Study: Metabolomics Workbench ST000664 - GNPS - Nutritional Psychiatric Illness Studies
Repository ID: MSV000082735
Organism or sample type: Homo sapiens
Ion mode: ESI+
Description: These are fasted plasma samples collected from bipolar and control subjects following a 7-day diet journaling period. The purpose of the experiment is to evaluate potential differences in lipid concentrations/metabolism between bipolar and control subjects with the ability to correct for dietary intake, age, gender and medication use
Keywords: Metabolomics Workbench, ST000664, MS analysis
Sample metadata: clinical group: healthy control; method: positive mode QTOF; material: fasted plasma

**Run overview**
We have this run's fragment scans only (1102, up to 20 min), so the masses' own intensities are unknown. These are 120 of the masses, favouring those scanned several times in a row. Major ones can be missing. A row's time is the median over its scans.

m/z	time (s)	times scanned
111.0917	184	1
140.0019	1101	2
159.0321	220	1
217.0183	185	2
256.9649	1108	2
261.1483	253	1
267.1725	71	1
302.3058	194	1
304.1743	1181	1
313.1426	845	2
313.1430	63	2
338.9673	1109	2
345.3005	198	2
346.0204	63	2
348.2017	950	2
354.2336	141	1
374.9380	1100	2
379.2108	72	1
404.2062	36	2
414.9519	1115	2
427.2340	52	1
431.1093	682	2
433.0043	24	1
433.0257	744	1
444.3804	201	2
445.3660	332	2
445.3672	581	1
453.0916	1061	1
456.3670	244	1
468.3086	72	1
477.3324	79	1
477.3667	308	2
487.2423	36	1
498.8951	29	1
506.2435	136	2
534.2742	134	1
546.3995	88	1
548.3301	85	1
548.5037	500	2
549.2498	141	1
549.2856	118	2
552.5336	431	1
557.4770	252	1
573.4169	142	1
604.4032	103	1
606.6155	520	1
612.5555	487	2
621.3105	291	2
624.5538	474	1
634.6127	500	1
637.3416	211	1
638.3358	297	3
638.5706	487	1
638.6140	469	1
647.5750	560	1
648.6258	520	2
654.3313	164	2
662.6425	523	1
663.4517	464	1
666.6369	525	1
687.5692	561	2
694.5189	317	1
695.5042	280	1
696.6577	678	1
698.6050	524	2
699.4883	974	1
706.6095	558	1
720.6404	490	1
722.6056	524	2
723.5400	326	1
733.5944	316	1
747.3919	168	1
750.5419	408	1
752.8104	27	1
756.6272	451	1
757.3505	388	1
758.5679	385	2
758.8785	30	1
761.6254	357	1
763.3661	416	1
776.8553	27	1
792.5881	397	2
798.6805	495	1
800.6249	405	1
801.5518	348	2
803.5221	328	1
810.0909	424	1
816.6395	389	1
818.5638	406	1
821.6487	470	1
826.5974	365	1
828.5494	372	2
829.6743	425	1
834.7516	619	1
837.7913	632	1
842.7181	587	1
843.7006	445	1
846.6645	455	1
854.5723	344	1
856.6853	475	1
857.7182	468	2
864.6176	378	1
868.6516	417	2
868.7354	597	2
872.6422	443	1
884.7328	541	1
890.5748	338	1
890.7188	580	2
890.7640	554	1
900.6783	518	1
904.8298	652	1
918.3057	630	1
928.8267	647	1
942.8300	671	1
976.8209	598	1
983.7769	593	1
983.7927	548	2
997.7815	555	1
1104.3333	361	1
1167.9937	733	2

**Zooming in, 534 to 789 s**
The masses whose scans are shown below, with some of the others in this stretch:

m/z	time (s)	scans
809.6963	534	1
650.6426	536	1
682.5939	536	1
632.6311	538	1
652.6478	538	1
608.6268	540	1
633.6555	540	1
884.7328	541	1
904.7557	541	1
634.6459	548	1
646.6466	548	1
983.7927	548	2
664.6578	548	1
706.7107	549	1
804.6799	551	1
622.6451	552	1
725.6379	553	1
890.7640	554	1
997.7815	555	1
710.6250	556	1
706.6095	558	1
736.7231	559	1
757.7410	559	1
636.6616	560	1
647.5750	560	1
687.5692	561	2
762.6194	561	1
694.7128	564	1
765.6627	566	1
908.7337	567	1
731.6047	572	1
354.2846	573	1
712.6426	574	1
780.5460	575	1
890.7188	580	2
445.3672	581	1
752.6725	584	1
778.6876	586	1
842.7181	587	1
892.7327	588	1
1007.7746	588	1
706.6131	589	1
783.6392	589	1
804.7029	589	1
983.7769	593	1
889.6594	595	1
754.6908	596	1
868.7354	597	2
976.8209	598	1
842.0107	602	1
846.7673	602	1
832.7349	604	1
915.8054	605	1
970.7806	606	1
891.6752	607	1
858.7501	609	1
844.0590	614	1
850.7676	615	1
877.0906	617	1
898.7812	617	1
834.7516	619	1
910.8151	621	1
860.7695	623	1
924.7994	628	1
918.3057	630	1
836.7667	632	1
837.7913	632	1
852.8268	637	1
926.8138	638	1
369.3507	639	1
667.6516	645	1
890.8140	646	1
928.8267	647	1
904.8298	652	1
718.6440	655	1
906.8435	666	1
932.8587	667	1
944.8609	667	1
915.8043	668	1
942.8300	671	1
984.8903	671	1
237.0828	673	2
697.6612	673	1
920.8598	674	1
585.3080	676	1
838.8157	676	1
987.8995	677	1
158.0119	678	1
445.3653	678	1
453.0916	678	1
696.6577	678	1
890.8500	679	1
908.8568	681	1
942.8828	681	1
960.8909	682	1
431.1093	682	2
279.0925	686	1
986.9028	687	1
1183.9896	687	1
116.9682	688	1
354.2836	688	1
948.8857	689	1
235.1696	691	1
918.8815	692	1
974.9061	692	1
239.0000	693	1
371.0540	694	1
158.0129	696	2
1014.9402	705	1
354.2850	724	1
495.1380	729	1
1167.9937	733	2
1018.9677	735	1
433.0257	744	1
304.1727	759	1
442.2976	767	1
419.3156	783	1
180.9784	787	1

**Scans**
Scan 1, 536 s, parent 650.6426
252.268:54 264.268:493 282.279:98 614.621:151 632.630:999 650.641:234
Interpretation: The fragments point to ceramide: Cer 18:1;O2/24:0, C42H83NO3, [M+H]+.
Peaks:
  650.641 C42H84NO3+ (precursor)
  632.630 C42H82NO2+ (loss of H2O)
  614.621 C42H80NO+ (loss of 2 H2O)
  282.279 C18H36NO+
  264.268 C18H34N+
  252.268 C17H34N+

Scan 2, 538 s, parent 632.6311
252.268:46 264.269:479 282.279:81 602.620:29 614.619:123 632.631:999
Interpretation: Comes out with scan 1, and together they fit one molecule, C42H83NO3, as [M+H]+ there and [M+H-H2O]+ here. So this ion is probably C42H82NO2+.
Peaks:
  632.631 C42H82NO2+ (precursor)
  614.619 C42H80NO+ (loss of H2O)
  602.620 C41H80NO+ (loss of CH2O)
  282.279 C18H36NO+
  264.269 C18H34N+
  252.268 C17H34N+

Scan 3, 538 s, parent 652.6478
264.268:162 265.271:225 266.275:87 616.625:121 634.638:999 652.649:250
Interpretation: Ion formula C42H84NO3+; adduct and structure open. The selected precursor is its M+2 isotope peak.

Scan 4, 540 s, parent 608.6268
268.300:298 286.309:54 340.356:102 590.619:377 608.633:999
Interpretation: Likely formula C40H81NO2 ([M+H]+, ion C40H82NO2+). (p = 1.00). Likely class: Fatty Acyls.
Peaks:
  608.633 C40H82NO2+ (precursor)
  340.356 C22H46NO+
  286.309 C18H40NO+
  268.300 C18H38N+

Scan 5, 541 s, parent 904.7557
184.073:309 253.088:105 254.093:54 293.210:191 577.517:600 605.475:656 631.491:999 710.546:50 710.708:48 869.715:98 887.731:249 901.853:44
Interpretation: [M+NH4]+ of C55H98O8. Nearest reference: TG 52:4;O2; the fit is partial. Only the total of carbons and double bonds is known. Compound class: triacylglycerol.
Peaks:
  887.731 C55H99O8+ (loss of NH3)
  631.491 C39H67O6+
  605.475 C37H65O6+
  577.517 C37H69O4+
  293.210 C18H29O3+

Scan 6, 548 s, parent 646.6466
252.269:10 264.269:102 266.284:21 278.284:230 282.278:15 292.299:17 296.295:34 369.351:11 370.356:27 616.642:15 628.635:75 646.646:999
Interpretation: Ion formula C43H84NO2+; adduct and structure open. (p = 0.99). Likely class: Sphingolipids.
Peaks:
  646.646 C43H84NO2+ (precursor)
  628.635 C43H82NO+ (loss of H2O)
  616.642 C42H82NO+ (loss of CH2O)
  296.295 C19H38NO+
  292.299 C20H38N+
  282.278 C18H36NO+
  278.284 C19H36N+
  266.284 C18H36N+
  264.269 C18H34N+
  252.269 C17H34N+

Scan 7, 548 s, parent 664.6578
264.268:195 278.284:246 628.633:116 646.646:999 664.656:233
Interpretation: Likely formula C43H85NO3 ([M+H]+, ion C43H86NO3+). (p = 0.99). Likely class: Sphingolipids.
Peaks:
  664.656 C43H86NO3+ (precursor)
  646.646 C43H84NO2+ (loss of H2O)
  278.284 C19H36N+
  264.268 C18H34N+

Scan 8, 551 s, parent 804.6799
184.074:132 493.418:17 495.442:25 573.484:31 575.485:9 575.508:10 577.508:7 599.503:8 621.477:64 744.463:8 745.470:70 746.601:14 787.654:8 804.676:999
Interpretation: [M+H]+ of PC O-38:0, C46H94NO7P (rule-based lipid annotation).
Peaks:
  804.676 C46H95NO7P+ (precursor)
  787.654 C46H92O7P+ (loss of NH3)
  746.601 C42H85NO7P+ (loss of C4H10)
  495.442 C31H59O4+
  184.074 C5H15NO4P+

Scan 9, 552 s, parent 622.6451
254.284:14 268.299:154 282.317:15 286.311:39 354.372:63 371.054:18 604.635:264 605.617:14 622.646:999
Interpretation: Ion formula C41H84NO2+; adduct and structure open. (p = 1.00). Likely class: Fatty Acyls.
Peaks:
  622.646 C41H84NO2+ (precursor)
  604.635 C41H82NO+ (loss of H2O)
  354.372 C23H48NO+
  286.311 C18H40NO+
  282.317 C19H40N+
  268.299 C18H38N+
  254.284 C17H36N+

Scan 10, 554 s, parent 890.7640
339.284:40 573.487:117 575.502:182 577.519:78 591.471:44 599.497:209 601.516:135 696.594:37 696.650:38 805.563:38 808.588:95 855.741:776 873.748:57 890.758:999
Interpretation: Best ion formula, uncertain: C55H102NO7+. The selected precursor is its M+2 isotope peak.

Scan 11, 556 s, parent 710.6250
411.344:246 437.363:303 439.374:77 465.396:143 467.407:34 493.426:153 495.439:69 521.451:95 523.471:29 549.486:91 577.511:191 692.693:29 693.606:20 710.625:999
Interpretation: Ion formula C43H84NO6+; adduct and structure open. (p = 1.00). Likely class: Glycerolipids.
Peaks:
  710.625 C43H84NO6+ (precursor)
  693.606 C43H81O6+ (loss of NH3)
  549.486 C35H65O4+ (loss of C8H19NO2)
  523.471 C33H63O4+ (loss of C10H21NO2)
  495.439 C31H59O4+
  493.426 C31H57O4+
  467.407 C29H55O4+
  465.396 C29H53O4+
  437.363 C27H49O4+
  411.344 C25H47O4+

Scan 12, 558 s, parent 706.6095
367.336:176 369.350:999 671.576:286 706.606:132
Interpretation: [M+NH4]+ of CE 20:4;O, C47H76O3. (p = 0.99).
Peaks:
  706.606 C47H80NO3+ (precursor)
  671.576 C47H75O2+ (loss of H2O + NH3)
  369.350 C27H45+
  367.336 C27H43+

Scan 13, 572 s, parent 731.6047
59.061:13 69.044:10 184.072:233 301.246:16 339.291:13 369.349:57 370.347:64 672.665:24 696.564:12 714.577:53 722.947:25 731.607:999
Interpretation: [M+H]+ of SM 36:1;O2, C41H83N2O6P (rule-based lipid annotation).
Peaks:
  731.607 C41H84N2O6P+ (precursor)
  714.577 C41H81NO6P+ (loss of NH3)
  696.564 C41H79NO5P+ (loss of H2O + NH3)
  370.347 C26H44N+
  184.072 C5H15NO4P+
  69.044 C3H5N2+
  59.061 C2H7N2+

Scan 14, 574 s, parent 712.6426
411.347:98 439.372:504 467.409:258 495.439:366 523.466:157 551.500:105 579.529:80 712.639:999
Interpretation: triacylglycerol; TG 40:0; C43H82O6; [M+NH4]+.
Peaks:
  712.639 C43H86NO6+ (precursor)
  551.500 C35H67O4+ (loss of C8H19NO2)
  495.439 C31H59O4+
  467.409 C29H55O4+
  411.347 C25H47O4+

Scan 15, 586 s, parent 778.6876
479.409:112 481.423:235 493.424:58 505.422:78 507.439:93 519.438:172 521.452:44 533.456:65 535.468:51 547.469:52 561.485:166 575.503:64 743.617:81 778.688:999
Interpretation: [M+NH4]+ of TG 45:2, C48H88O6 (rule-based lipid annotation).
Peaks:
  778.688 C48H92NO6+ (precursor)
  575.503 C37H67O4+
  561.485 C36H65O4+
  547.469 C35H63O4+
  533.456 C34H61O4+
  519.438 C33H59O4+
  507.439 C32H59O4+
  505.422 C32H57O4+
  493.424 C31H57O4+
  481.423 C30H57O4+
  479.409 C30H55O4+

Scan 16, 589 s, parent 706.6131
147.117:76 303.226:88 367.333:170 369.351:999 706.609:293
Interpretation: [M+NH4]+ of CE 20:4;O, C47H76O3. (p = 0.95).
Peaks:
  706.609 C47H80NO3+ (precursor)
  369.351 C27H45+
  367.333 C27H43+
  147.117 C11H15+

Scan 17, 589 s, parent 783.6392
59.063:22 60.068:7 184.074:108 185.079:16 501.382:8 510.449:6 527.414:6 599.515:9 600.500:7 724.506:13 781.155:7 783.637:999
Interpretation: Elutes with scan 15, and together they fit one molecule, C48H88O6, as [M+NH4]+ there and [M+Na]+ here. From this scan alone: Lipid: SM 40:3;O2 (C45H87N2O6P, [M+H]+).
Peaks:
  783.637 C45H88N2O6P+ (precursor)
  599.515 C36H72O4P+ (loss of C9H16N2O2)
  501.382 C27H54N2O4P+
  184.074 C5H15NO4P+

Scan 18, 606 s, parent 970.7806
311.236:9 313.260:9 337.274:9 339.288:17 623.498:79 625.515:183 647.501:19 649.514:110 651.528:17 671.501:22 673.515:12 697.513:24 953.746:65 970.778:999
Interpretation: Formula only (level 4): ion C63H104NO6+; adduct uncertain.
Peaks:
  970.778 C63H104NO6+ (precursor)
  673.515 C45H69O4+
  671.501 C45H67O4+
  647.501 C43H67O4+
  625.515 C41H69O4+
  339.288 C21H39O3+
  337.274 C21H37O3+
  311.236 C22H31O+

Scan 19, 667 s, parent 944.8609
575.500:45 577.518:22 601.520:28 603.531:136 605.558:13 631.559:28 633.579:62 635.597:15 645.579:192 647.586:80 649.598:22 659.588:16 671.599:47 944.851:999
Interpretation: Level 4: C60H114NO6+.
Peaks:
  671.599 C44H79O4+
  645.579 C42H77O4+
  635.597 C41H79O4+
  633.579 C41H77O4+
  603.531 C39H71O4+
  601.520 C39H69O4+
  577.518 C37H69O4+
  575.500 C37H67O4+

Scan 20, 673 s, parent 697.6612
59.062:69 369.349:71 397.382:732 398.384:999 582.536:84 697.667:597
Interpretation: Tentative formulas, best first: C46H85N2O2+ 0.11. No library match.

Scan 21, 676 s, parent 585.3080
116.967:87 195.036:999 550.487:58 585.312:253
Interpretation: Tentative formulas, best first: C30H51O7P2+ 0.26. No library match.

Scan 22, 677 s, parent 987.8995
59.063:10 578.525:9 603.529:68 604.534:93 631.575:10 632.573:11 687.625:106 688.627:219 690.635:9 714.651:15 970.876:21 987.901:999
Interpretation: Best ion formula, uncertain: C62H119N2O6+. This ion alone may not settle the call. (p = 0.79).
Peaks:
  987.901 C62H119N2O6+ (precursor)
  970.876 C62H116NO6+ (loss of NH3)
  690.635 C44H84NO4+
  688.627 C44H82NO4+
  604.534 C38H70NO4+
  603.529 C34H71N2O6+

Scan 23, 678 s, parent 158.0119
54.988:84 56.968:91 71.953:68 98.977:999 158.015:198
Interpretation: Likely inorganic or metal-containing ion. (p = 0.80)

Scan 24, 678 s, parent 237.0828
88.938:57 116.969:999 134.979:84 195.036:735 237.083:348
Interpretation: Likely inorganic or metal-containing ion. (p = 0.93)

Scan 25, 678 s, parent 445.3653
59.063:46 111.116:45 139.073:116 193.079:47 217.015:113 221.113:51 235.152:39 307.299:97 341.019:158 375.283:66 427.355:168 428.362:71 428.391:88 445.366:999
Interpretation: Best ion formula, uncertain: C29H49O3+.

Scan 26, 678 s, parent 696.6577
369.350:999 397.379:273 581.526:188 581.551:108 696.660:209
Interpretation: [M+NH4]+ of C47H82O2: SE 29:1/18:1, CCCCCCCCC=CCCCCCCCC(=O)OC1CCC2(C)C(=CCC3C2CCC2(C)C(C(C)CCC(CC)C(C)C)CCC32)C1, or an isomer much like it. (p = 0.91). Likely class: Steroids and steroid derivatives.
Structure candidates for C47H82O2 [M+NH4]+, most likely first:
  SE 29:1/18:1, CCCCCCCCC=CCCCCCCCC(=O)OC1CCC2(C)C(=CCC3C2CCC2(C)C(C(C)CCC(CC)C(C)C)CCC32)C1, p=27%
  none of these, p=73%
Peaks:
  696.660 C47H86NO2+ (precursor)
  581.526 C40H69O2+ (loss of C7H17N)
  369.350 C27H45+

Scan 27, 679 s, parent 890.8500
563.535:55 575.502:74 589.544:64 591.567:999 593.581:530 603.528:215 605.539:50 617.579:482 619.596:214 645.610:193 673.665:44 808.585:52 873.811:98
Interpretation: Best ion formula, uncertain: C57H112NO5+. This ion alone may not settle the call. (p = 0.84).
Peaks:
  591.567 C39H75O3+

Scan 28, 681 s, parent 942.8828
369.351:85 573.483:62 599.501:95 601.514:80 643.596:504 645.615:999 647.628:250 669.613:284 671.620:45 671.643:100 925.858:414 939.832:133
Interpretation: Best ion formula, uncertain: C61H116NO5+.
Peaks:
  925.858 C61H113O5+ (loss of NH3)
  645.615 C43H81O3+
  369.351 C27H45+

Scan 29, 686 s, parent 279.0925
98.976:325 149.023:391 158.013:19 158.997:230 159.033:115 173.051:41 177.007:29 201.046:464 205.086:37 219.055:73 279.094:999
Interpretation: [M+H]+ of C18H15OP: Triphenylphosphine oxide, O=P(c1ccccc1)(c1ccccc1)c1ccccc1, or an isomer much like it.

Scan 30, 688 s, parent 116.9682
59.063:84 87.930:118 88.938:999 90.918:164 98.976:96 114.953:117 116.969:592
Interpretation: Likely inorganic or metal-containing ion. (p = 0.80)

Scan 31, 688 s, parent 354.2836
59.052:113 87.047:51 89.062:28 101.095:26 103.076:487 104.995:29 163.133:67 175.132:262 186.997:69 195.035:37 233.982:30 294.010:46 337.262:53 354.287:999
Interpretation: Likely formula C17H36O6 ([M+NH4]+, ion C17H40NO6+). A better scan would help confirm this. (p = 0.84).
Structure candidates for C17H36O6 [M+NH4]+, most likely first:
  CCCCOCCOCCOCOCCOCCOCCCC, p=34%
  none of these, p=66%
Peaks:
  354.287 C17H40NO6+ (precursor)
  175.132 C9H19O3+
  163.133 C8H19O3+ (loss of C9H21NO3)
  103.076 C5H11O2+
  101.095 C6H13O+

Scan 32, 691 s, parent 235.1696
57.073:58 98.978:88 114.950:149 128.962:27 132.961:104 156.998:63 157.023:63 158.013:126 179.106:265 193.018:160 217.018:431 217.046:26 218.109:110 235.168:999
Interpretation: Likely formula C15H22O2 ([M+H]+, ion C15H23O2+).

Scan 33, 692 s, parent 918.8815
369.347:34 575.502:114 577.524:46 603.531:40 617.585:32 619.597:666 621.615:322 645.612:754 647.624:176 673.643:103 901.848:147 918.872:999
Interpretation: No confident formula. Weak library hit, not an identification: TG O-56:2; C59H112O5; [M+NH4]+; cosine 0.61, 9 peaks.

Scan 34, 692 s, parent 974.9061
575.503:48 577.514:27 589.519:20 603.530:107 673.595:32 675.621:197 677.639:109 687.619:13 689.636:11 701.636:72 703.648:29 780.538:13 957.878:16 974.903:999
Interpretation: Ion formula C62H120NO6+; adduct and structure open. (p = 1.00). Likely class: Glycerolipids.
Peaks:
  974.903 C62H120NO6+ (precursor)
  957.878 C62H117O6+ (loss of NH3)
  603.530 C39H71O4+
  589.519 C38H69O4+
  575.503 C37H67O4+

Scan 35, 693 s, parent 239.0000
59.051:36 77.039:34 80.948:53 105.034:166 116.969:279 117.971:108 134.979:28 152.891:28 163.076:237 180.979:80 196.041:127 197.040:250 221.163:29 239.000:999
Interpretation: Low-mass fragments fit 77.039 C6H5+. No confident formula. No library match.

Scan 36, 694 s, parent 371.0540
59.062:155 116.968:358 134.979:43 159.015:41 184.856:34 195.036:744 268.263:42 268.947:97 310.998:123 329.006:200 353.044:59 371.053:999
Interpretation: Likely metal adduct ion. (p = 0.78)

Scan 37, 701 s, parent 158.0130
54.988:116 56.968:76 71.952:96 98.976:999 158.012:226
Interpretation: Likely inorganic or metal-containing ion. (p = 0.80)

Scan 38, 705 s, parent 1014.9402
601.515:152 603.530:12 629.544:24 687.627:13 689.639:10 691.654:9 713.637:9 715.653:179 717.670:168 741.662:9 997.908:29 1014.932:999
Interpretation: Precursor ion composition C65H124NO6+; no structure assigned.
Peaks:
  1014.932 C65H124NO6+ (precursor)
  717.670 C47H89O4+
  687.627 C45H83O4+
  601.515 C39H69O4+

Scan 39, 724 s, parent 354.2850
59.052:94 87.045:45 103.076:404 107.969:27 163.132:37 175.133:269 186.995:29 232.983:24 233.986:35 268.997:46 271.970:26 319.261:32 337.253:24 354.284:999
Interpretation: Likely formula C17H36O6 ([M+NH4]+, ion C17H40NO6+). (p = 0.83). Likely class: Organooxygen compounds.
Structure candidates for C17H36O6 [M+NH4]+, most likely first:
  CCCCOCCOCCOCOCCOCCOCCCC, p=39%
  none of these, p=61%
Peaks:
  354.284 C17H40NO6+ (precursor)
  175.133 C9H19O3+
  163.132 C8H19O3+ (loss of C9H21NO3)
  103.076 C5H11O2+
  87.045 C4H7O2+

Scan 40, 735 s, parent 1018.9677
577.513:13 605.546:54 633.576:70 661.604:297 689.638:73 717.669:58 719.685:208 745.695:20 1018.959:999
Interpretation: Precursor ion composition C65H128NO6+; no structure assigned.

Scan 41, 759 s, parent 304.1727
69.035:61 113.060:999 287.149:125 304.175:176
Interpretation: [M+NH4]+ of C14H22O6, probably C=C(C)C(=O)OCCOCCOCCOC(=O)C(=C)C. (p = 0.79). Likely class: Carboxylic acids and derivatives.
Structure candidates for C14H22O6 [M+NH4]+, most likely first:
  C=C(C)C(=O)OCCOCCOCCOC(=O)C(=C)C, p=79%
  none of these, p=21%
Peaks:
  304.175 C14H26NO6+ (precursor)
  287.149 C14H23O6+ (loss of NH3)
  113.060 C6H9O2+ (loss of C8H17NO4)

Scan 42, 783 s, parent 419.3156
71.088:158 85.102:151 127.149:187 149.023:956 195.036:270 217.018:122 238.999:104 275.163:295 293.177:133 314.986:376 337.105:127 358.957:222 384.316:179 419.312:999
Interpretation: [M+H]+ of C26H42O4; a weak lead is Diisononyl phthalate, CC(C)CCCCCCOC(=O)c1ccccc1C(=O)OCCCCCCC(C)C or something close to it. (p = 0.52). Likely class: Benzene and substituted derivatives.
Peaks:
  419.312 C26H43O4+ (precursor)
  293.177 C17H25O4+ (loss of C9H18)
  275.163 C17H23O3+ (loss of C9H20O)
  149.023 C8H5O3+
  127.149 C9H19+
  85.102 C6H13+

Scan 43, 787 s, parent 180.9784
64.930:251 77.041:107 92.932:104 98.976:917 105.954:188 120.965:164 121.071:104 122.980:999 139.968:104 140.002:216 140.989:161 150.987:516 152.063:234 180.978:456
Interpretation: Likely inorganic or metal-containing ion. (p = 0.80)

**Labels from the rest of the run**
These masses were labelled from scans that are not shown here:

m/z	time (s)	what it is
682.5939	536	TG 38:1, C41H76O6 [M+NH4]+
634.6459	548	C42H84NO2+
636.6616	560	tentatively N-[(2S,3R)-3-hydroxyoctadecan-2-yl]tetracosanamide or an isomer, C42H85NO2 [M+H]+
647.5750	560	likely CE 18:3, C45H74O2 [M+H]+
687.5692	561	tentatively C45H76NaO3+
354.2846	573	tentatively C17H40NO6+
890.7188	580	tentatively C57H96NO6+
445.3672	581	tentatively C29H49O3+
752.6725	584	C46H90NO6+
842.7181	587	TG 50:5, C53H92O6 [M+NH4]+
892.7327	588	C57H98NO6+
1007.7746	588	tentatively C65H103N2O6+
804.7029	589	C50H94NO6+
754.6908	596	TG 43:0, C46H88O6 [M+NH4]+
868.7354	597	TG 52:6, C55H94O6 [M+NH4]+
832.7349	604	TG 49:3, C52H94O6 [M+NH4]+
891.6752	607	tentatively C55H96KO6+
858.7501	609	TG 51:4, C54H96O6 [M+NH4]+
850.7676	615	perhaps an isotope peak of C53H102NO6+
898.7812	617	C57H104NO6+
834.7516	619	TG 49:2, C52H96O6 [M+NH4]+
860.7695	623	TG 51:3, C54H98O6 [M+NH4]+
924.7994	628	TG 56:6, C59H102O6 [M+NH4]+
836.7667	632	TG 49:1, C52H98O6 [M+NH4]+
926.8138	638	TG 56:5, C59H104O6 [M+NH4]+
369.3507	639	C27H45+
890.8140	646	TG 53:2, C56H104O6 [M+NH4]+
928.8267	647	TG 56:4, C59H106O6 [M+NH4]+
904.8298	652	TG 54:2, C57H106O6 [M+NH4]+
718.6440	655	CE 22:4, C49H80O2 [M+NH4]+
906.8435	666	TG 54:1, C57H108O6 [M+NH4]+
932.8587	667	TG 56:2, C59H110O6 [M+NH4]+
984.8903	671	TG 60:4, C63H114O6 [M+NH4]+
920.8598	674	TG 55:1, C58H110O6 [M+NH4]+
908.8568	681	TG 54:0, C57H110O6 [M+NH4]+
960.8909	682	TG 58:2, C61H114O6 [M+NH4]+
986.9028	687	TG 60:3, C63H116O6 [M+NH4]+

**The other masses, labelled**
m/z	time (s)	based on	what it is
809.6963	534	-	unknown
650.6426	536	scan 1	Cer 18:1;O2/24:0, C42H83NO3 [M+H]+
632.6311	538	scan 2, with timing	probably [M+H-H2O]+ of the molecule that gives 650.6426 (Cer 18:1;O2/24:0)
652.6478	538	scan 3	perhaps an isotope peak of C42H84NO3+
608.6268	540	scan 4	probably C40H81NO2 [M+H]+
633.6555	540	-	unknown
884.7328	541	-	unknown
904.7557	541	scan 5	tentatively TG 52:4;O2 or an isomer, C55H98O8 [M+NH4]+
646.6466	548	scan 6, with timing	probably [M+H-H2O]+ of the molecule that gives 664.6578 (C43H85NO3)
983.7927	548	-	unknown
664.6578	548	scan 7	probably C43H85NO3 [M+H]+
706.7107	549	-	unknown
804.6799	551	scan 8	PC O-38:0, C46H94NO7P [M+H]+
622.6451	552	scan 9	C41H84NO2+
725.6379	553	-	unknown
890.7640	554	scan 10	perhaps an isotope peak of C55H102NO7+
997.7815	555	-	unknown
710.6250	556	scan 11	C43H84NO6+
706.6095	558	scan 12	CE 20:4;O, C47H76O3 [M+NH4]+
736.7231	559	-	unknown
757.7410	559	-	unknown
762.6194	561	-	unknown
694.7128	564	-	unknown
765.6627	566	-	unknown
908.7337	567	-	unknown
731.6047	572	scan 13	SM 36:1;O2, C41H83N2O6P [M+H]+
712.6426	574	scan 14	TG 40:0, C43H82O6 [M+NH4]+
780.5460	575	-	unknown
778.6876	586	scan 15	TG 45:2, C48H88O6 [M+NH4]+
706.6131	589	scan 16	CE 20:4;O, C47H76O3 [M+NH4]+
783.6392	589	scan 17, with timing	SM 40:3;O2, C45H87N2O6P [M+H]+, though it may just be [M+Na]+ of the molecule that gives 778.6876 (TG 45:2)
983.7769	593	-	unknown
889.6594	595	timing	probably [M+K]+ of the molecule that gives 868.7354 (TG 52:6)
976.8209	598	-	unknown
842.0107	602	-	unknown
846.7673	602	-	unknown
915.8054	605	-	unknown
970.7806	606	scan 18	C63H104NO6+
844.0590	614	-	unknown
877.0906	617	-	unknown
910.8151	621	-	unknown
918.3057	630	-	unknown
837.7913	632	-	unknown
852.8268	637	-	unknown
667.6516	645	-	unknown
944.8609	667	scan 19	C60H114NO6+
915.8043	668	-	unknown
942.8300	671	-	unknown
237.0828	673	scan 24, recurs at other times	probably an inorganic or metal-containing ion (perhaps background, or a peak's tail)
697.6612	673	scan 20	unknown
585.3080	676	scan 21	unknown
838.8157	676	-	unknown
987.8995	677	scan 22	tentatively C62H119N2O6+
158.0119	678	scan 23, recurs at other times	probably an inorganic or metal-containing ion (perhaps background, or a peak's tail)
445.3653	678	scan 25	tentatively C29H49O3+
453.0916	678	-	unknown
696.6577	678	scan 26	SE 29:1/18:1 or an isomer, C47H82O2 [M+NH4]+
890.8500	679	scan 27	tentatively C57H112NO5+
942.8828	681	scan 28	tentatively C61H116NO5+
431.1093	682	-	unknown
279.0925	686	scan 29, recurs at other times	likely Triphenylphosphine oxide or an isomer, C18H15OP [M+H]+, usually a lab contaminant (perhaps background, or a peak's tail)
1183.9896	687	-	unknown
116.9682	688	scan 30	probably an inorganic or metal-containing ion
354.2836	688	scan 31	probably C17H36O6 [M+NH4]+
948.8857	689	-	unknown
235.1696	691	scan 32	probably C15H22O2 [M+H]+
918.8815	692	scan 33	unknown
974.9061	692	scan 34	C62H120NO6+
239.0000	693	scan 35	unknown
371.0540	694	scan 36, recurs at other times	probably a metal adduct ion (perhaps background, or a peak's tail)
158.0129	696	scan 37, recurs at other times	probably an inorganic or metal-containing ion (perhaps background, or a peak's tail)
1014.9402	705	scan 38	C65H124NO6+
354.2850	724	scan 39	probably C17H36O6 [M+NH4]+
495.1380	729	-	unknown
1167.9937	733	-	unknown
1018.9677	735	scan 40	C65H128NO6+
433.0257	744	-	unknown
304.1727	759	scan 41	likely C=C(C)C(=O)OCCOCCOCCOC(=O)C(=C)C, C14H22O6 [M+NH4]+, usually a lab contaminant
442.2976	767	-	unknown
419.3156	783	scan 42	tentatively Diisononyl phthalate or an isomer, C26H42O4 [M+H]+, usually a lab contaminant
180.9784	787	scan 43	probably an inorganic or metal-containing ion

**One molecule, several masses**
- At 536 s, 2 masses probably come from one molecule, Cer 18:1;O2/24:0 (C42H83NO3): 650.6426 [M+H]+ and 632.6311 [M+H-H2O]+.
- At 548 s, 2 masses probably come from one molecule, C43H85NO3: 664.6578 [M+H]+ and 646.6466 [M+H-H2O]+.
- At 597 s, 2 masses probably come from one molecule, TG 52:6 (C55H94O6): 868.7354 [M+NH4]+ and 889.6594 [M+K]+.